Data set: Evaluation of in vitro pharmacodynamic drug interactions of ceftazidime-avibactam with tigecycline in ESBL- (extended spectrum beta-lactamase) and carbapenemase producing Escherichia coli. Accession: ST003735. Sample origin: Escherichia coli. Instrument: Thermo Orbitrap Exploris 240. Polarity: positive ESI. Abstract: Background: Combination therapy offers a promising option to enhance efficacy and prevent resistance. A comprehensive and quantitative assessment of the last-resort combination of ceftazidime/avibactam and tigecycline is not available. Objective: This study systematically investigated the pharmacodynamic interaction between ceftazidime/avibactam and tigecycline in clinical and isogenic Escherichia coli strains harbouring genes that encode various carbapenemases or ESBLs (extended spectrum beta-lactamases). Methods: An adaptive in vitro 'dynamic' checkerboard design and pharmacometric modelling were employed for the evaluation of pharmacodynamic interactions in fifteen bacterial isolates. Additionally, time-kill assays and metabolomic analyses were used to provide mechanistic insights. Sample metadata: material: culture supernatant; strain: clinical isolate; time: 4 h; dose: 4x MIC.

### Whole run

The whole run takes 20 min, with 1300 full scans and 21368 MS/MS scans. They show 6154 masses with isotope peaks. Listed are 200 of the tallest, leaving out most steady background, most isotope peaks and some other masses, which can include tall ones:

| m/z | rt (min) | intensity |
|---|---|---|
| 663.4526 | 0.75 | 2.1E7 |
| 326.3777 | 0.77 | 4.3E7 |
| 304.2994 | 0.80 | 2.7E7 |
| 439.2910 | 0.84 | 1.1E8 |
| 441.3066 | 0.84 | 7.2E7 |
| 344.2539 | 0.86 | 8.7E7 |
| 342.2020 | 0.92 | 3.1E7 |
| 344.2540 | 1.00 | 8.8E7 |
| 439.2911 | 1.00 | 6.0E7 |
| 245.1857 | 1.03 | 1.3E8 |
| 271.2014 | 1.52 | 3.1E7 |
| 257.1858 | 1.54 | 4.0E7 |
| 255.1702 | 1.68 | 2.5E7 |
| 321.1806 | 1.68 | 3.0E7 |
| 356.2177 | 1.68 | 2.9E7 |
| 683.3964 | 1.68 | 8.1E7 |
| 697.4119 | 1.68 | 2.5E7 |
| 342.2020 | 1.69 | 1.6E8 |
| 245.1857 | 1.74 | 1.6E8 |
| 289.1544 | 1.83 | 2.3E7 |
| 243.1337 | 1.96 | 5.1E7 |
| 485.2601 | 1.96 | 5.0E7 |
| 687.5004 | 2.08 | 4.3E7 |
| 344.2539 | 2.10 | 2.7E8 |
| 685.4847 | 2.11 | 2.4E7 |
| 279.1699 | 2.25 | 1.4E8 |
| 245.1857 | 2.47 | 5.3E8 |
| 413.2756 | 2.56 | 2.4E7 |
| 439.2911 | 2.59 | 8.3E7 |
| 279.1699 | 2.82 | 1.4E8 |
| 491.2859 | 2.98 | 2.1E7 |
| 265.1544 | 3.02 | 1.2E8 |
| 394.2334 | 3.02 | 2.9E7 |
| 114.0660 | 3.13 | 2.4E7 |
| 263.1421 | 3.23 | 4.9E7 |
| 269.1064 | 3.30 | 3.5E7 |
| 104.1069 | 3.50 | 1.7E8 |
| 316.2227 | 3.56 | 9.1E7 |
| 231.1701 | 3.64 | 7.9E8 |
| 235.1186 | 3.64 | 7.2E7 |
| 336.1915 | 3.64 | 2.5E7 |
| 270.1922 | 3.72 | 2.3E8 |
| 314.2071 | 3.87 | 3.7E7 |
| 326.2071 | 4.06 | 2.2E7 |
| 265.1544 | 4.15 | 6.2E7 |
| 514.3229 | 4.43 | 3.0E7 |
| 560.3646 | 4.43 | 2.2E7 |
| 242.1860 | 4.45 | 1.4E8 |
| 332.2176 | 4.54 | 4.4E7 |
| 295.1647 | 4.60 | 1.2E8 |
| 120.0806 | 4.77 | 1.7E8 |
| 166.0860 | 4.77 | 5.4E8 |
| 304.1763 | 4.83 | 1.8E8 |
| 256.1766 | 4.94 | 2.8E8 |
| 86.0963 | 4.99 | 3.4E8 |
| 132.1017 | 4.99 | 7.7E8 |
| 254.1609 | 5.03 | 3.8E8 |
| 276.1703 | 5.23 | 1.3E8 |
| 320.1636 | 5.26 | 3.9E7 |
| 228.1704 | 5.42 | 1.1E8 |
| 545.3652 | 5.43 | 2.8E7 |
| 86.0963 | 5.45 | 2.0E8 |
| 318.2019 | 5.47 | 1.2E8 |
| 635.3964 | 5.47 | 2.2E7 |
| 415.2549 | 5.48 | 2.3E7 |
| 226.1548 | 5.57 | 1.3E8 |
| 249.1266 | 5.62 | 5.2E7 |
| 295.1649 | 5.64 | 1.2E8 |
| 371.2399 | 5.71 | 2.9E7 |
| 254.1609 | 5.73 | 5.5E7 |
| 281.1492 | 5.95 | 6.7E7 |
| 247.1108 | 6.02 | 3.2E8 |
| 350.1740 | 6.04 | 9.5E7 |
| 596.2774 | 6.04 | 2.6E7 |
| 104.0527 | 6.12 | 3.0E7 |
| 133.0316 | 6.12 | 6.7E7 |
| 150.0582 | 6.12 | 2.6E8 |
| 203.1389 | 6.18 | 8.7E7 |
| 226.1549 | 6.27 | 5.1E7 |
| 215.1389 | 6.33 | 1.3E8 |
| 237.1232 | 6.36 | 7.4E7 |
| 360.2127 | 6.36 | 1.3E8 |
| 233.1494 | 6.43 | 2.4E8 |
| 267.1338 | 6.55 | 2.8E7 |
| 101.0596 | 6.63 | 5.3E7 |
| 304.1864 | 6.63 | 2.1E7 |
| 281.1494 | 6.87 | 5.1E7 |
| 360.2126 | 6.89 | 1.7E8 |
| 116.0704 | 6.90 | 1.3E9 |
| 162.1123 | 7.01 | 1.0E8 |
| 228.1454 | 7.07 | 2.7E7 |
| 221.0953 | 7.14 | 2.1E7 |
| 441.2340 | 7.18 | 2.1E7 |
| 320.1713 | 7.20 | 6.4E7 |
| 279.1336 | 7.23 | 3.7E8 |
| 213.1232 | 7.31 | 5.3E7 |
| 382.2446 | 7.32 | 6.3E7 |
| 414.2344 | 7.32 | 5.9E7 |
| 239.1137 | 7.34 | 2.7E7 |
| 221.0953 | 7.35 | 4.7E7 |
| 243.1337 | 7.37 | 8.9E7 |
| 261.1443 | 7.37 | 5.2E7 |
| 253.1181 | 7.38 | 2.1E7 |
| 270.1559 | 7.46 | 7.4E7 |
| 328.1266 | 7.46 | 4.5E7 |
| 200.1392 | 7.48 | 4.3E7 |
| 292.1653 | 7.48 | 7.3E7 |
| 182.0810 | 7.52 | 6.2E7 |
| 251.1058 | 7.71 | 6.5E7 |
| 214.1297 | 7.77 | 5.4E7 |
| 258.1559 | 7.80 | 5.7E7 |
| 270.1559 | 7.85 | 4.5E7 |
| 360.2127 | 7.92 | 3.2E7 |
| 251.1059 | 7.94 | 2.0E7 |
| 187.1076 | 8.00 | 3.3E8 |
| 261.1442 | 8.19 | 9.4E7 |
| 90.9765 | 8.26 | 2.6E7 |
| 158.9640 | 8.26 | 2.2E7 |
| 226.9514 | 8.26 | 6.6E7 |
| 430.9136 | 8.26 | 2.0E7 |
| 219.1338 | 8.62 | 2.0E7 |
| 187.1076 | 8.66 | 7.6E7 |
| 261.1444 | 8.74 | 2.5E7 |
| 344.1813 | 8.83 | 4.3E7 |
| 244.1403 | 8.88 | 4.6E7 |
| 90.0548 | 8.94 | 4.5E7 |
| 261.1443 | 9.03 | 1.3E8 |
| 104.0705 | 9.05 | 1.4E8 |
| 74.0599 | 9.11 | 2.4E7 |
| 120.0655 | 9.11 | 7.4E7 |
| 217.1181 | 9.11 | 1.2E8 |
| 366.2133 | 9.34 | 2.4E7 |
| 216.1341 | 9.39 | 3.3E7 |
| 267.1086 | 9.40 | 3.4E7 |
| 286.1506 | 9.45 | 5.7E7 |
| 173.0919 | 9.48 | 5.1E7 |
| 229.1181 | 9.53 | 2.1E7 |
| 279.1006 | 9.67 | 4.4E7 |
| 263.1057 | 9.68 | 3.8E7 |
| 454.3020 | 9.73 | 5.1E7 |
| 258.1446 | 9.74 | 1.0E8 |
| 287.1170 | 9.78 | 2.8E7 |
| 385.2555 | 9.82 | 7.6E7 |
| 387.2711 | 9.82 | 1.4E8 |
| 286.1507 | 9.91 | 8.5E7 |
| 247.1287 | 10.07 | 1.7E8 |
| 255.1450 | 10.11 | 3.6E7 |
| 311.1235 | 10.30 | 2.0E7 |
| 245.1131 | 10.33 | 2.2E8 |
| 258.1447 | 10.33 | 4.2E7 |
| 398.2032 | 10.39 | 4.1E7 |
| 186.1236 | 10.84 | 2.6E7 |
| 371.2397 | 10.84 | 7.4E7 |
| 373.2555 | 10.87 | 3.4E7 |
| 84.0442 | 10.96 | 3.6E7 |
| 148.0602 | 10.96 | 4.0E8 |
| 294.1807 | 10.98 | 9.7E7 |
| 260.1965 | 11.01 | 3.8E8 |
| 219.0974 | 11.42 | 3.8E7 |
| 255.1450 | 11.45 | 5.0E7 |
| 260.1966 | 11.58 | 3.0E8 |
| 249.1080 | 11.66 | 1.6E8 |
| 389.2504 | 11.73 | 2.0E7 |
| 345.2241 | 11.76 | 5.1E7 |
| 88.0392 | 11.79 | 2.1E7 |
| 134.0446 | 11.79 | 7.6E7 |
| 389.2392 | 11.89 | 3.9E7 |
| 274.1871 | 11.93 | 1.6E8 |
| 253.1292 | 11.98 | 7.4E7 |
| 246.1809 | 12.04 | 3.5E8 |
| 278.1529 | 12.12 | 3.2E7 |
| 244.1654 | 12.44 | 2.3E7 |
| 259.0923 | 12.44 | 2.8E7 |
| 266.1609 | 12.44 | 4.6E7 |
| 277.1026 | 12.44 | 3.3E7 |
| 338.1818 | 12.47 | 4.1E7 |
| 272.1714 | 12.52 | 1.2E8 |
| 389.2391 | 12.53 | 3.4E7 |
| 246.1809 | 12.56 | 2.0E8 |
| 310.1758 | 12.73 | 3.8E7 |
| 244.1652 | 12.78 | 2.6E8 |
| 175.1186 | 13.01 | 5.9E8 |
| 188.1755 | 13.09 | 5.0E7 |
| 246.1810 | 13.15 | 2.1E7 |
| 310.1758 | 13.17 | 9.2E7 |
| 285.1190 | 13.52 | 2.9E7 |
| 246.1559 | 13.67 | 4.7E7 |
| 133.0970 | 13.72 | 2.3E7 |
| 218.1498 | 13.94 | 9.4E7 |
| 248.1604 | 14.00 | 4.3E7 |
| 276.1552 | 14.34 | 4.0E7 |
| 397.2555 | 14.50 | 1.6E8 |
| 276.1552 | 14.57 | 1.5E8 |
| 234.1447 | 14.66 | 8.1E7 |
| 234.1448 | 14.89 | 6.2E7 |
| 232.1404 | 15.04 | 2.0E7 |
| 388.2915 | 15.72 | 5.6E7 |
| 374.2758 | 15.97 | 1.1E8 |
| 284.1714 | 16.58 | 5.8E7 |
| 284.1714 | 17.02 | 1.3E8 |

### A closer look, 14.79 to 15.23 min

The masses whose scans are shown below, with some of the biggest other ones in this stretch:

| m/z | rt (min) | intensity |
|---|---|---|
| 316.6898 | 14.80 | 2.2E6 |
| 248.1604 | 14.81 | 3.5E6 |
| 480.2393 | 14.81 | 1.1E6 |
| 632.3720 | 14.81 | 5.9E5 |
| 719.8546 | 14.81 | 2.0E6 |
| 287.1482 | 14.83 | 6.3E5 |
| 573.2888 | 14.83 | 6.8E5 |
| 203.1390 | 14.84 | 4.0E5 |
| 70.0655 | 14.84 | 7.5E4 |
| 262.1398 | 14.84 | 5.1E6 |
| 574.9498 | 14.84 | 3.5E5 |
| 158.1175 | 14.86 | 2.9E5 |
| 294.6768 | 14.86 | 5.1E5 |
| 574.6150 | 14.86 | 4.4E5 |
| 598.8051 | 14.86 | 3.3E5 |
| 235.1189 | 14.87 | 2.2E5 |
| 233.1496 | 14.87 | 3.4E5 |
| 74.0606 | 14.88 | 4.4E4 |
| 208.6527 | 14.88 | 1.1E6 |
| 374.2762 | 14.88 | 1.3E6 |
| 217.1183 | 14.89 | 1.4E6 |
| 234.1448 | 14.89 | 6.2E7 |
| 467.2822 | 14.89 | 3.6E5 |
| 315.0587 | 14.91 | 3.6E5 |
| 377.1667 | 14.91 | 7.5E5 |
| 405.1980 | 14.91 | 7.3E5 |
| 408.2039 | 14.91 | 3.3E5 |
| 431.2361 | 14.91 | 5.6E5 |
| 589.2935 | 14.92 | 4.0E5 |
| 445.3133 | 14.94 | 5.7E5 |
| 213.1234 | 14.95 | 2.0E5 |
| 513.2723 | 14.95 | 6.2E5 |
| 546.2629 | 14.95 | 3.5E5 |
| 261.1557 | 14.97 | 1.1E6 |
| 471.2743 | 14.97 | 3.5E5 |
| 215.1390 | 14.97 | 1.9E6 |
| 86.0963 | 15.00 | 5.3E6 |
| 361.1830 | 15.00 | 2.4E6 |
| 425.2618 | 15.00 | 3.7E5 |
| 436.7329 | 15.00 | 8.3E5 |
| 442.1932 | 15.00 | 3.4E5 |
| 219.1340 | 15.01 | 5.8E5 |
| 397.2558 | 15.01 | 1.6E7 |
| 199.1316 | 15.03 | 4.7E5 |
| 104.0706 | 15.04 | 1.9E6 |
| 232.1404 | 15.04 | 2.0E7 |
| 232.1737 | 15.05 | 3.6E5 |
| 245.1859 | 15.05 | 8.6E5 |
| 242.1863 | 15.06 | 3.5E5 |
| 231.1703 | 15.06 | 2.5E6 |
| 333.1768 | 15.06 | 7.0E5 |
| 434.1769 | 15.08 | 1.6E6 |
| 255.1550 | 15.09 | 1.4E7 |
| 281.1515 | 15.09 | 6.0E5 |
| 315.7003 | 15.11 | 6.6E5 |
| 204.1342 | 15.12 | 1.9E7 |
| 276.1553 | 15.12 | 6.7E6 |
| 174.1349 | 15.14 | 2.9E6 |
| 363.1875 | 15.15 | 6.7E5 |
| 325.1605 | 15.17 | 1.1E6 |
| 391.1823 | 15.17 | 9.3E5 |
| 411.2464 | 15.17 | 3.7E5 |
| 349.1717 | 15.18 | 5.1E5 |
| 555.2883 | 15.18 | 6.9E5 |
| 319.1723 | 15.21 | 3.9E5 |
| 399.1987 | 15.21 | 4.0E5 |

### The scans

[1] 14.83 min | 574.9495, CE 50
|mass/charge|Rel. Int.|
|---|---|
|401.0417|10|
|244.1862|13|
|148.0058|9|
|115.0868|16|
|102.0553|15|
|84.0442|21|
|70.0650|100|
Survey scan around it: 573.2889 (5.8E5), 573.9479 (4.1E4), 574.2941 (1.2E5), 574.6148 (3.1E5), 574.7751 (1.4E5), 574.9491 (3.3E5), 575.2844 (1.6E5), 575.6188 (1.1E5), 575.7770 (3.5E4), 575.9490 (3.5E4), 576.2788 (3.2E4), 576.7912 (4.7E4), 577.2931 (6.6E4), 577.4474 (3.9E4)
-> Small ions: 115.0868 C5H11N2O+, 102.0553 C4H8NO2+, 84.0442 C4H6NO+, 70.0650 C4H8N+. Possible markers: 84.0442 (glutamate or glutamine fragment), 70.0650 (proline immonium). The spectrum may be mixed.

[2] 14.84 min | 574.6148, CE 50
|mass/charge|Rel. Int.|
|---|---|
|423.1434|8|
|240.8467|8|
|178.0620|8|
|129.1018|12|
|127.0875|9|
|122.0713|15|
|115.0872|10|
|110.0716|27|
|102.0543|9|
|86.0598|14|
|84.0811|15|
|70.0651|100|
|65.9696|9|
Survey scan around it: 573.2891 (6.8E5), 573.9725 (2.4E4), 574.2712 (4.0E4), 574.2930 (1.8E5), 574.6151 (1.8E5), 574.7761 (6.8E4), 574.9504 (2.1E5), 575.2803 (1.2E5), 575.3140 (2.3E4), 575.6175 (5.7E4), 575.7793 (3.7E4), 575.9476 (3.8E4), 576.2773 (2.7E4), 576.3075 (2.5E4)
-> Small ions: 129.1018 C6H13N2O+, 122.0713 C6H8N3+, 110.0716 C5H8N3+, 86.0598 C4H8NO+, 84.0811 C5H10N+, 70.0651 C4H8N+. Possible markers: 110.0716 (histidine immonium), 84.0811 (lysine or pipecolate immonium), 70.0651 (proline immonium). The spectrum may be mixed.

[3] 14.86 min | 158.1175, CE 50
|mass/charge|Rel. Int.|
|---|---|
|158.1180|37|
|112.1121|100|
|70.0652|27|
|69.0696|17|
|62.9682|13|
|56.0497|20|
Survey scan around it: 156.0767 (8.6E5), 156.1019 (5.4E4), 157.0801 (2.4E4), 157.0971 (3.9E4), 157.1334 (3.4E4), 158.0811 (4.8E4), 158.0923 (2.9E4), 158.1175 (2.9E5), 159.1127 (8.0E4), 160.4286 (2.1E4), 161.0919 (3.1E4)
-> Ion C8H16NO2+, likely [M+H]+ of C8H15NO2; structure open. Likely class: Carboxylic acids and derivatives.
Peak formulas, by exact mass:
- m/z 158.1180 C8H16NO2+ precursor
- m/z 112.1121 C7H14N+ (loss of CH2O2)
- m/z 70.0652 C4H8N+ (loss of C4H8O2)
- m/z 69.0696 C5H9+ (loss of C3H7NO2)
- m/z 56.0497 C3H6N+ (loss of C5H10O2)

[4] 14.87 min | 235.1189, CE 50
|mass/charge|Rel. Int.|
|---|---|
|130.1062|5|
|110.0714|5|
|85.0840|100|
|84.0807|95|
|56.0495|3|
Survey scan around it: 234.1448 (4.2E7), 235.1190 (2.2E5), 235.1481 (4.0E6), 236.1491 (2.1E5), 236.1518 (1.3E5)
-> Ion formula C11H15N4O2+; adduct and structure open. This scan alone may not settle the call. Much of the strong signal is not assigned to this ion. The spectrum may be mixed.

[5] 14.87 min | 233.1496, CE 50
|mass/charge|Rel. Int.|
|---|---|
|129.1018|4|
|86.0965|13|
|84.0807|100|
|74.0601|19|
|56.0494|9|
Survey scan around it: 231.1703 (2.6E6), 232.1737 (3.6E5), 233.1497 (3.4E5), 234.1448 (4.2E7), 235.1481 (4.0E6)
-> Small ions: 86.0965 C5H12N+, 84.0807 C5H10N+, 74.0601 C3H8NO+, 56.0494 C3H6N+. Possible markers: 84.0807 (lysine or pipecolate immonium).

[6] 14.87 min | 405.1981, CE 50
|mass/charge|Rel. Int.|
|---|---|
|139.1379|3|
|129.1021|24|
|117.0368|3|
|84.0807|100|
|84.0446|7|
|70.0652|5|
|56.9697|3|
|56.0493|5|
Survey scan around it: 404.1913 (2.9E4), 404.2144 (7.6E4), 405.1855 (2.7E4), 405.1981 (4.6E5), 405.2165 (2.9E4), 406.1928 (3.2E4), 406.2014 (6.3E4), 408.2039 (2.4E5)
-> Tentatively Lys-Glu-Glu, NCCCCC(N)C(=O)NC(CCC(=O)O)C(=O)NC(CCC(=O)O)C(=O)O or a related isomer (C16H28N4O8, [M+H]+).
Peak formulas, by exact mass:
- m/z 129.1021 C6H13N2O+
- m/z 84.0807 C5H10N+
- m/z 84.0446 C4H6NO+
- m/z 70.0652 C4H8N+
- m/z 56.0493 C3H6N+
Possible structures for C16H28N4O8 [M+H]+ (probability):
- Lys-Glu-Glu, NCCCCC(N)C(=O)NC(CCC(=O)O)C(=O)NC(CCC(=O)O)C(=O)O: 0.18
- Glu-Lys-Glu, NCCCCC(NC(=O)C(N)CCC(=O)O)C(=O)NC(CCC(=O)O)C(=O)O: 0.06
- none of these: 0.76

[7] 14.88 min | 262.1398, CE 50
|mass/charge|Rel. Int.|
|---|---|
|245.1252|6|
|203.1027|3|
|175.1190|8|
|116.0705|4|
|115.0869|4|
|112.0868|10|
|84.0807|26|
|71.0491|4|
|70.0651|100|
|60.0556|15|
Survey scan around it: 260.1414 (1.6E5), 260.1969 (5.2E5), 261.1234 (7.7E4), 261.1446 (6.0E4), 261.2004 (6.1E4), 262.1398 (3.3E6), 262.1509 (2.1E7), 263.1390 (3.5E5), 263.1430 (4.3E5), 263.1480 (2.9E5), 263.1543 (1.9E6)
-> Ion C10H20N3O5+, likely [M+H]+ of C10H19N3O5; structure open. The spectrum may be mixed.
Peak formulas, by exact mass:
- m/z 112.0868 C5H10N3+ (loss of C5H10O5)
- m/z 84.0807 C5H10N+ (loss of C5H10N2O5)
- m/z 70.0651 C4H8N+ (loss of C6H12N2O5)

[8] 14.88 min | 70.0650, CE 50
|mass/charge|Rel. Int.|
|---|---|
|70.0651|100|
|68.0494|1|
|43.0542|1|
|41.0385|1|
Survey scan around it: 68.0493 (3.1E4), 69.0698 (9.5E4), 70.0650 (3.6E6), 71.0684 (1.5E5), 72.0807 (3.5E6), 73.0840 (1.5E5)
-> Ion formula C4H8N+; adduct and structure open. May be an in-source fragment.
Peak formulas, by exact mass:
- m/z 70.0651 C4H8N+ precursor
- m/z 43.0542 C3H7+ (loss of HCN)
- m/z 41.0385 C3H5+ (loss of CH3N)

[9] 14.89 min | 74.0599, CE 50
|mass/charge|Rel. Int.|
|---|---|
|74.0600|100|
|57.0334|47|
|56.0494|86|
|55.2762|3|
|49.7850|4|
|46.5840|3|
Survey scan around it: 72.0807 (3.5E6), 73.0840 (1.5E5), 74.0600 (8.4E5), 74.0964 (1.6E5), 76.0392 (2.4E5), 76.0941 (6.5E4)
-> Ion C3H8NO+, likely [M+H]+ of C3H7NO; structure open.
Peak formulas, by exact mass:
- m/z 74.0600 C3H8NO+ precursor
- m/z 57.0334 C3H5O+ (loss of NH3)
- m/z 56.0494 C3H6N+ (loss of H2O)
Possible structures for C3H7NO [M+H]+ (probability):
- Aminoacetone, CC(=O)CN: 0.39
- Propanamide, CCC(N)=O: 0.09
- 2-aminoprop-2-en-1-ol, C=C(N)CO: 0.03
- none of these: 0.49

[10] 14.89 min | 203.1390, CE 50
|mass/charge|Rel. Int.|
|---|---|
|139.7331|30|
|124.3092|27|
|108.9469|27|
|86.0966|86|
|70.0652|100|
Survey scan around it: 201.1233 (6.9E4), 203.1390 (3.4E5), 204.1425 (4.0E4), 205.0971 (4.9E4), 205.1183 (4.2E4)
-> Tentative composition C9H19N2O3+.
Peak formulas, by exact mass:
- m/z 86.0966 C5H12N+ (loss of C4H7NO3)
- m/z 70.0652 C4H8N+ (loss of C5H11NO3)
Possible structures for C9H18N2O3 [M+H]+ (probability):
- Leu-ala, CC(C)CC(N)C(=O)NC(C)C(=O)O: 0.10
- Ala-Ile, CCC(C)C(NC(=O)C(C)N)C(=O)O: 0.04
- Ala-Leu, CC(C)CC(NC(=O)C(C)N)C(=O)O: 0.03
- none of these: 0.83

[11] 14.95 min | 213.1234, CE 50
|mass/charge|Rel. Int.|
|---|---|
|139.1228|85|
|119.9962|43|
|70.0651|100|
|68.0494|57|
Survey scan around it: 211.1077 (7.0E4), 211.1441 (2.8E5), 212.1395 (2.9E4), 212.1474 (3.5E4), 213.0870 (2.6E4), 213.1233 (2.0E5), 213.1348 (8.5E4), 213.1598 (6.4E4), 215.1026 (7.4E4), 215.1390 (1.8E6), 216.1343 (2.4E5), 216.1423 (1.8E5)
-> Tentative composition C10H17N2O3+.
Peak formulas, by exact mass:
- m/z 139.1228 C8H15N2+ (loss of C2H2O3)
- m/z 70.0651 C4H8N+ (loss of C6H9NO3)
- m/z 68.0494 C4H6N+ (loss of C6H11NO3)

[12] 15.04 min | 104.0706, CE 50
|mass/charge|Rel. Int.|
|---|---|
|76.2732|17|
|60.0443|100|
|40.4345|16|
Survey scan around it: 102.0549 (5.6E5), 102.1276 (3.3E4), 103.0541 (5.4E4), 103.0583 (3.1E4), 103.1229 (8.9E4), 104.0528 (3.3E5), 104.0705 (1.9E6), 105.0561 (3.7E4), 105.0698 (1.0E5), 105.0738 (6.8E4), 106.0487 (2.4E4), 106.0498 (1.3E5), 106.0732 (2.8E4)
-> Ion C4H10NO2+, likely [M+H]+ of C4H9NO2; structure open. This scan alone may not settle the call.
Peak formulas, by exact mass:
- m/z 60.0443 C2H6NO+ (loss of C2H4O)

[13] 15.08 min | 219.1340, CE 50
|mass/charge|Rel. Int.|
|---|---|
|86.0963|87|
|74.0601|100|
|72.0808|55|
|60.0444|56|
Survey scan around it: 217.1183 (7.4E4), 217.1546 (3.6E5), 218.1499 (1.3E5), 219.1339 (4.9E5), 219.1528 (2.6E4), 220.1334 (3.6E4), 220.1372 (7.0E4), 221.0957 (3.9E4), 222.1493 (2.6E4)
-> Ion C9H19N2O4+, likely [M+H]+ of C9H18N2O4; structure open.
Peak formulas, by exact mass:
- m/z 86.0963 C5H12N+ (loss of C4H7NO4)
- m/z 74.0601 C3H8NO+ (loss of C6H11NO3)
- m/z 72.0808 C4H10N+ (loss of C5H9NO4)
- m/z 60.0444 C2H6NO+ (loss of C7H13NO3)
Possible structures for C9H18N2O4 [M+H]+ (probability):
- Serylleucine, CC(C)CC(NC(=O)C(N)CO)C(=O)O: 0.10
- valylthreonine, CC(C)C(N)C(=O)NC(C(=O)O)C(C)O: 0.04
- none of these: 0.86

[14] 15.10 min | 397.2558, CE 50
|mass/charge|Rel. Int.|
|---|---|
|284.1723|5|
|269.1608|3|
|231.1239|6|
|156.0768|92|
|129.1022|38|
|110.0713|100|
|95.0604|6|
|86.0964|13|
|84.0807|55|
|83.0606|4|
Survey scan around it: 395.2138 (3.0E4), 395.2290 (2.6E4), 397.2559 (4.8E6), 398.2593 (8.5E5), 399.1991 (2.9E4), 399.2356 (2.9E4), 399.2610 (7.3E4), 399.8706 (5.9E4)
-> Tentatively CC(C)CC(NC(=O)C(Cc1cnc[nH]1)NC(=O)C(N)CCCCN)C(=O)O or a related isomer (C18H32N6O4, [M+H]+). Likely class: Polypeptides.
Peak formulas, by exact mass:
- m/z 284.1723 C12H22N5O3+ (loss of C6H11NO)
- m/z 156.0768 C6H10N3O2+
- m/z 129.1022 C6H13N2O+
- m/z 110.0713 C5H8N3+
- m/z 95.0604 C5H7N2+
- m/z 86.0964 C5H12N+
- m/z 84.0807 C5H10N+
- m/z 83.0606 C4H7N2+

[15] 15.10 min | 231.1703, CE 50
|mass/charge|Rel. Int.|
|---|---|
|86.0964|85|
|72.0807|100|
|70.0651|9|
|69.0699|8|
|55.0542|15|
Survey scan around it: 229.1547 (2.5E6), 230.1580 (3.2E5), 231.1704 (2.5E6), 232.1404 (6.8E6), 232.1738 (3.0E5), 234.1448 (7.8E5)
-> Tentatively ValylIsoleucine, CCC(C)C(NC(=O)C(N)C(C)C)C(=O)O or a related isomer (C11H22N2O3, [M+H]+). Likely class: Carboxylic acids and derivatives.
Peak formulas, by exact mass:
- m/z 86.0964 C5H12N+ (loss of C6H11NO3)
- m/z 72.0807 C4H10N+ (loss of C7H13NO3)
- m/z 70.0651 C4H8N+ (loss of C7H15NO3)
- m/z 69.0699 C5H9+ (loss of C6H14N2O3)
- m/z 55.0542 C4H7+ (loss of C7H16N2O3)

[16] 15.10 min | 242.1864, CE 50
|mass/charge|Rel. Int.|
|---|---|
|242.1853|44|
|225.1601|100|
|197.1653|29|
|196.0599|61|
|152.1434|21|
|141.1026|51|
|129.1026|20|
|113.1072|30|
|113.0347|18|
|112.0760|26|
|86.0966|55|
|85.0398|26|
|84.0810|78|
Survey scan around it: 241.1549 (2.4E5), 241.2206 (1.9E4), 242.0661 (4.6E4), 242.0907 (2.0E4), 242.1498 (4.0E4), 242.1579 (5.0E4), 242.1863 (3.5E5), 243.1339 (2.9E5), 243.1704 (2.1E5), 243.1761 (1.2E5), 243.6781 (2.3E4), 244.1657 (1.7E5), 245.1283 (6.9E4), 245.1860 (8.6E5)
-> Ion C12H24N3O2+, likely [M+H]+ of C12H23N3O2; structure open.
Peak formulas, by exact mass:
- m/z 242.1853 C12H24N3O2+ precursor
- m/z 225.1601 C12H21N2O2+ (loss of NH3)
- m/z 197.1653 C11H21N2O+ (loss of CH3NO)
- m/z 152.1434 C10H18N+ (loss of C2H6N2O2)
- m/z 141.1026 C7H13N2O+ (loss of C5H11NO)
- m/z 129.1026 C6H13N2O+ (loss of C6H11NO)
- m/z 113.1072 C6H13N2+ (loss of C6H11NO2)
- m/z 113.0347 C4H5N2O2+ (loss of C8H19N)
- m/z 112.0760 C6H10NO+ (loss of C6H14N2O)
- m/z 86.0966 C5H12N+ (loss of C7H12N2O2)
- m/z 85.0398 C3H5N2O+ (loss of C9H19NO)
- m/z 84.0810 C5H10N+ (loss of C7H14N2O2)
Possible structures for C12H23N3O2 [M+H]+ (probability):
- 3-(4-aminobutyl)-6-(2-methylpropyl)piperazine-2,5-dione, CC(C)CC1NC(=O)C(CCCCN)NC1=O: 0.34
- 3-(4-aminobutyl)-6-[(2S)-butan-2-yl]piperazine-2,5-dione, CCC(C)C1NC(=O)C(CCCCN)NC1=O (in silico): 0.12
- none of these: 0.54

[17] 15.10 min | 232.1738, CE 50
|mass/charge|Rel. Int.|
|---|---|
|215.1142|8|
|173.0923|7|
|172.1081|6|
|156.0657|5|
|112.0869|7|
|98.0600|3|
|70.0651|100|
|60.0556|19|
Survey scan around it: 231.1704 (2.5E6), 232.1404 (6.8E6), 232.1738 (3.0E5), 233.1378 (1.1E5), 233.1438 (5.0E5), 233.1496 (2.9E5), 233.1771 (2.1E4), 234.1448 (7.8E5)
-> Tentative composition C11H23N2O3+. What was isolated is the M+1 isotope of that ion. The spectrum may be mixed.

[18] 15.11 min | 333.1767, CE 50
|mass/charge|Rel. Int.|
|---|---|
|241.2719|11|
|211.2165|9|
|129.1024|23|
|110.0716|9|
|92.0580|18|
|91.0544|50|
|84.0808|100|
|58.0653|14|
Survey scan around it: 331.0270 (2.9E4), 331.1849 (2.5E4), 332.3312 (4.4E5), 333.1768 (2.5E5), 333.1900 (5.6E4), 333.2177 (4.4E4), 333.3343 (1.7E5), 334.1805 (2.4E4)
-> Ion C13H25N4O6+, likely [M+H]+ of C13H24N4O6; structure open. The spectrum may be mixed.
Peak formulas, by exact mass:
- m/z 129.1024 C6H13N2O+
- m/z 110.0716 C5H8N3+
- m/z 91.0544 C7H7+
- m/z 84.0808 C5H10N+
- m/z 58.0653 C3H8N+

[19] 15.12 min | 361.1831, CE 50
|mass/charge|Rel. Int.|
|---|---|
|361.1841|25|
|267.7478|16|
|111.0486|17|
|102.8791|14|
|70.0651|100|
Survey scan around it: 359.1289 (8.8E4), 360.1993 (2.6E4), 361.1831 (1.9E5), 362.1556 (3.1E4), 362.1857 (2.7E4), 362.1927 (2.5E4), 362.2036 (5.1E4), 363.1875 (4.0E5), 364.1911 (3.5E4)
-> Ion C13H25N6O6+, likely [M+H]+ of C13H24N6O6; structure open. This scan alone may not settle the call.
Peak formulas, by exact mass:
- m/z 361.1841 C13H25N6O6+ precursor
- m/z 70.0651 C4H8N+

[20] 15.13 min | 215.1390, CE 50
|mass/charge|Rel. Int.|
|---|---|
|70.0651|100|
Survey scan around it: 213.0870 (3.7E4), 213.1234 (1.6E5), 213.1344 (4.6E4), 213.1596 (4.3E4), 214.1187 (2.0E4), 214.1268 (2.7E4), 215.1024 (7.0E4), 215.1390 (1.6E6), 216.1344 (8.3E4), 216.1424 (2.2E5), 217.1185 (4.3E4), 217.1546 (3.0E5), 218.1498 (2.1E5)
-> Likely H-Pro-Val-OH, CC(C)C(NC(=O)C1CCCN1)C(=O)O or a close isomer (C10H18N2O3, [M+H]+).
Peak formulas, by exact mass:
- m/z 70.0651 C4H8N+ (loss of C6H11NO3)

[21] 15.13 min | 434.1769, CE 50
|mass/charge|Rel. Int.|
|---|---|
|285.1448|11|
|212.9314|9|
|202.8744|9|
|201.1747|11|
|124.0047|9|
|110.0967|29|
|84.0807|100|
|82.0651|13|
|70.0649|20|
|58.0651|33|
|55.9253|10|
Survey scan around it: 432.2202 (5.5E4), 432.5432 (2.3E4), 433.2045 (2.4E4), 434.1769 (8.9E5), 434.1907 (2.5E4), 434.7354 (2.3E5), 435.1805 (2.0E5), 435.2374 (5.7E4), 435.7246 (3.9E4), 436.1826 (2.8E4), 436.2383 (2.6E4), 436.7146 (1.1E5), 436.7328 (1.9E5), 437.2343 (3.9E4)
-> Formula candidates: C17H28N3O10+, score 0.54. If right, neutral C17H27N3O10, [M+H]+. Assuming C17H28N3O10+: peaks explained: 285.1448 C13H21N2O5+, 110.0967 C7H12N+, 84.0807 C5H10N+, 82.0651 C5H8N+, 70.0649 C4H8N+, 58.0651 C3H8N+.

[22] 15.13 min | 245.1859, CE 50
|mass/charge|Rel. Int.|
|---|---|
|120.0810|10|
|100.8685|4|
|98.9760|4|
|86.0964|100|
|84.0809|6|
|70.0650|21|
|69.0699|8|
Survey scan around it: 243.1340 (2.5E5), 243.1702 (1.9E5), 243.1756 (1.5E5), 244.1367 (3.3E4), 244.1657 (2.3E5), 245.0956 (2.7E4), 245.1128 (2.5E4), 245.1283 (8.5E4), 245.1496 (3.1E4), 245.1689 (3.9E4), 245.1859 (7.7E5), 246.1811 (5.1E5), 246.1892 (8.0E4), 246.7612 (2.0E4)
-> Tentatively H-Leu-Ile-OH, CCC(C)C(NC(=O)C(N)CC(C)C)C(=O)O or a related isomer (C12H24N2O3, [M+H]+). Likely class: Carboxylic acids and derivatives.
Peak formulas, by exact mass:
- m/z 120.0810 C8H10N+
- m/z 86.0964 C5H12N+ (loss of C7H13NO3)
- m/z 84.0809 C5H10N+ (loss of C7H15NO3)
- m/z 70.0650 C4H8N+ (loss of C8H17NO3)
- m/z 69.0699 C5H9+ (loss of C7H16N2O3)

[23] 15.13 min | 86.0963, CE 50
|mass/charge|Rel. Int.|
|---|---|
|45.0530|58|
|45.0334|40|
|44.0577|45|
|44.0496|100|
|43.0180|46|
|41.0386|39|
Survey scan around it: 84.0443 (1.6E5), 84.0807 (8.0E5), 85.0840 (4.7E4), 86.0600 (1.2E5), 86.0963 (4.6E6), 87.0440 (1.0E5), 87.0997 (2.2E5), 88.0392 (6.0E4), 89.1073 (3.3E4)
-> Ion formula C5H12N+; adduct and structure open. Much of the strong signal is not assigned to this ion.

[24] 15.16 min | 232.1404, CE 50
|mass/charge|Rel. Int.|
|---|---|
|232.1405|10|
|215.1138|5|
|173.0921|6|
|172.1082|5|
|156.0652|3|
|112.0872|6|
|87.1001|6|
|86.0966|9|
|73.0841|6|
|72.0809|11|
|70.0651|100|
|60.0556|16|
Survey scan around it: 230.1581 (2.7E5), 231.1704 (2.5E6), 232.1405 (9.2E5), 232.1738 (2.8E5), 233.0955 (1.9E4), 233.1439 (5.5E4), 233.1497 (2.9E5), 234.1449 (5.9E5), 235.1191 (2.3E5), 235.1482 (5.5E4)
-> Tentatively Arginylglycine, N=C(N)NCCCC(N)C(=O)NCC(=O)O or a related isomer (C8H17N5O3, [M+H]+). Likely class: Carboxylic acids and derivatives.
Peak formulas, by exact mass:
- m/z 232.1405 C8H18N5O3+ precursor
- m/z 215.1138 C8H15N4O3+ (loss of NH3)
- m/z 173.0921 C7H13N2O3+ (loss of CH5N3)
- m/z 172.1082 C7H14N3O2+ (loss of CH4N2O)
- m/z 112.0872 C5H10N3+ (loss of C3H8N2O3)
- m/z 86.0966 C5H12N+ (loss of C3H6N4O3)
- m/z 72.0809 C4H10N+ (loss of C4H8N4O3)
- m/z 70.0651 C4H8N+ (loss of C4H10N4O3)

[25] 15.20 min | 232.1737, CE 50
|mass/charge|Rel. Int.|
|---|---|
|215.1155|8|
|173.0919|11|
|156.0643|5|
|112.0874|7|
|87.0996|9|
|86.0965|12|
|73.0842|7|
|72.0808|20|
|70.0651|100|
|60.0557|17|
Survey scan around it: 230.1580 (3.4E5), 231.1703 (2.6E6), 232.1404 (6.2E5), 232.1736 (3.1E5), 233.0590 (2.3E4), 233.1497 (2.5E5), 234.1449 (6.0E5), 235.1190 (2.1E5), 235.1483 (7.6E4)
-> Ion C11H23N2O3+, likely [M+H]+ of C11H22N2O3; structure open. What was isolated is the M+1 isotope of that ion. The spectrum may be mixed.

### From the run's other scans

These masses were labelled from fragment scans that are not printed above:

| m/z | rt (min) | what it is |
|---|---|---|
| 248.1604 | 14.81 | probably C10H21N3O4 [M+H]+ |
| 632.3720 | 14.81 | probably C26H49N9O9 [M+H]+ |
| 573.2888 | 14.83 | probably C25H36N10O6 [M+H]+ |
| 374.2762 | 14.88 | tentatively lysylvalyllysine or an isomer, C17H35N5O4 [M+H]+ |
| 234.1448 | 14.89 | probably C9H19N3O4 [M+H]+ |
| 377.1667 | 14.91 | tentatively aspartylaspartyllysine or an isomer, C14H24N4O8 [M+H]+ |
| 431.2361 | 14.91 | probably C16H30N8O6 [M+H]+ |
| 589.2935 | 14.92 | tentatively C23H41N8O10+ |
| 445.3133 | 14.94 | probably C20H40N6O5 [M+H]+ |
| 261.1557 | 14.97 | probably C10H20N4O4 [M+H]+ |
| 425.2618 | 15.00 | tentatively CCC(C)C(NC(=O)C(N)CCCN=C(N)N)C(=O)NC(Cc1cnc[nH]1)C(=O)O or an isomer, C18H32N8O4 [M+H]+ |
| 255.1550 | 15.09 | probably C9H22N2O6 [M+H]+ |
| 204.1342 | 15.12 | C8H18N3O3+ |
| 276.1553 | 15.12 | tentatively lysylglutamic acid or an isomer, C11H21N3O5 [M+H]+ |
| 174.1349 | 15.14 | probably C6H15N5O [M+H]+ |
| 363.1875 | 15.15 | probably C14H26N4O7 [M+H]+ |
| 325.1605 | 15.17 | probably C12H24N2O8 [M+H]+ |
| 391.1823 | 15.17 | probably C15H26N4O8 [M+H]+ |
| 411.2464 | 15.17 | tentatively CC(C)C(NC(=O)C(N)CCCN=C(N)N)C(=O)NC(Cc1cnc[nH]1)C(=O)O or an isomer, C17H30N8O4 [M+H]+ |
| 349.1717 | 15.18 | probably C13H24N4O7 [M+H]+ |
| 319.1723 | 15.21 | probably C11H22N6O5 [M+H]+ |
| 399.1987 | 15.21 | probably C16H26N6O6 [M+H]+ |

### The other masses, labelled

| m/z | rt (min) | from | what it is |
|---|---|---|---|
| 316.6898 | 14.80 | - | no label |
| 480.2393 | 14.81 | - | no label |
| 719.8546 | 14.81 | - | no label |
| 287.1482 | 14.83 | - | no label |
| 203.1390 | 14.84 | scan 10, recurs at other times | tentatively C9H19N2O3+ (perhaps background, or a peak's tail) |
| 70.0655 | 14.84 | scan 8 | C4H8N+ |
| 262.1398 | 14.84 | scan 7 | probably C10H19N3O5 [M+H]+ (the spectrum may be mixed) |
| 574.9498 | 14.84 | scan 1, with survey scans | probably an isotope peak of 574.6150 |
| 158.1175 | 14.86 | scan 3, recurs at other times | probably C8H15NO2 [M+H]+ (perhaps background, or a peak's tail) |
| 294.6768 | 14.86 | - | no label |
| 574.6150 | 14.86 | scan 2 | no label |
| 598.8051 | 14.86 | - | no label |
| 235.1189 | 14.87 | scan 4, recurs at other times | probably C11H15N4O2+ (the spectrum may be mixed) (perhaps background, or a peak's tail) |
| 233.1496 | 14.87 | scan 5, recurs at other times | no label (perhaps background, or a peak's tail) |
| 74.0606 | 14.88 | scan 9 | probably C3H7NO [M+H]+ |
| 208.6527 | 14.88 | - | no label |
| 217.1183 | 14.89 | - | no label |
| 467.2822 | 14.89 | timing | probably [2M+H]+ of the molecule that gives 234.1448 (C9H19N3O4) |
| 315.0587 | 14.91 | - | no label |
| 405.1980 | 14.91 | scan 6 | tentatively Lys-Glu-Glu or an isomer, C16H28N4O8 [M+H]+ |
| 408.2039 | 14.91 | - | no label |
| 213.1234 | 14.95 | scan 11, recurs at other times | tentatively C10H17N2O3+ (perhaps background, or a peak's tail) |
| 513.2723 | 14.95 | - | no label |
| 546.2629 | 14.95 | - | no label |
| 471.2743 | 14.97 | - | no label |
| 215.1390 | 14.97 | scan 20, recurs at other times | likely H-Pro-Val-OH or an isomer, C10H18N2O3 [M+H]+ (perhaps background, or a peak's tail) |
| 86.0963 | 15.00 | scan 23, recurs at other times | probably C5H12N+ (the spectrum may be mixed) (perhaps background, or a peak's tail) |
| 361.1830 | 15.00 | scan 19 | probably C13H24N6O6 [M+H]+ |
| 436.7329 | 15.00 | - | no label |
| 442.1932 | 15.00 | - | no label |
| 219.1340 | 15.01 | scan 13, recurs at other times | probably C9H18N2O4 [M+H]+ (perhaps background, or a peak's tail) |
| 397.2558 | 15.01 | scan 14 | tentatively CC(C)CC(NC(=O)C(Cc1cnc[nH]1)NC(=O)C(N)CCCCN)C(=O)O or an isomer, C18H32N6O4 [M+H]+ |
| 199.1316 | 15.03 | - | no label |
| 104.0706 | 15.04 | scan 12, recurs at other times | probably C4H9NO2 [M+H]+ (perhaps background, or a peak's tail) |
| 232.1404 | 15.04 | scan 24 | tentatively Arginylglycine or an isomer, C8H17N5O3 [M+H]+ |
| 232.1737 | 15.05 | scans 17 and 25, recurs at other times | perhaps an isotope peak of C11H23N2O3+ (perhaps background, or a peak's tail) |
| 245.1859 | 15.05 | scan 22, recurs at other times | tentatively H-Leu-Ile-OH or an isomer, C12H24N2O3 [M+H]+ (perhaps background, or a peak's tail) |
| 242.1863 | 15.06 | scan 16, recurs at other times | probably C12H23N3O2 [M+H]+ (perhaps background, or a peak's tail) |
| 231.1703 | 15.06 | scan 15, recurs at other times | tentatively ValylIsoleucine or an isomer, C11H22N2O3 [M+H]+ (perhaps background, or a peak's tail) |
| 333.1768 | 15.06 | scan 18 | probably C13H24N4O6 [M+H]+ (the spectrum may be mixed) |
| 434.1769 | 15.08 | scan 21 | no label |
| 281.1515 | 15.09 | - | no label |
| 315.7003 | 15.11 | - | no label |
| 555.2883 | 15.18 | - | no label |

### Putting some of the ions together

- At 14.89 min, 2 masses probably come from one molecule, C9H19N3O4: 234.1448 [M+H]+ and 467.2822 [2M+H]+.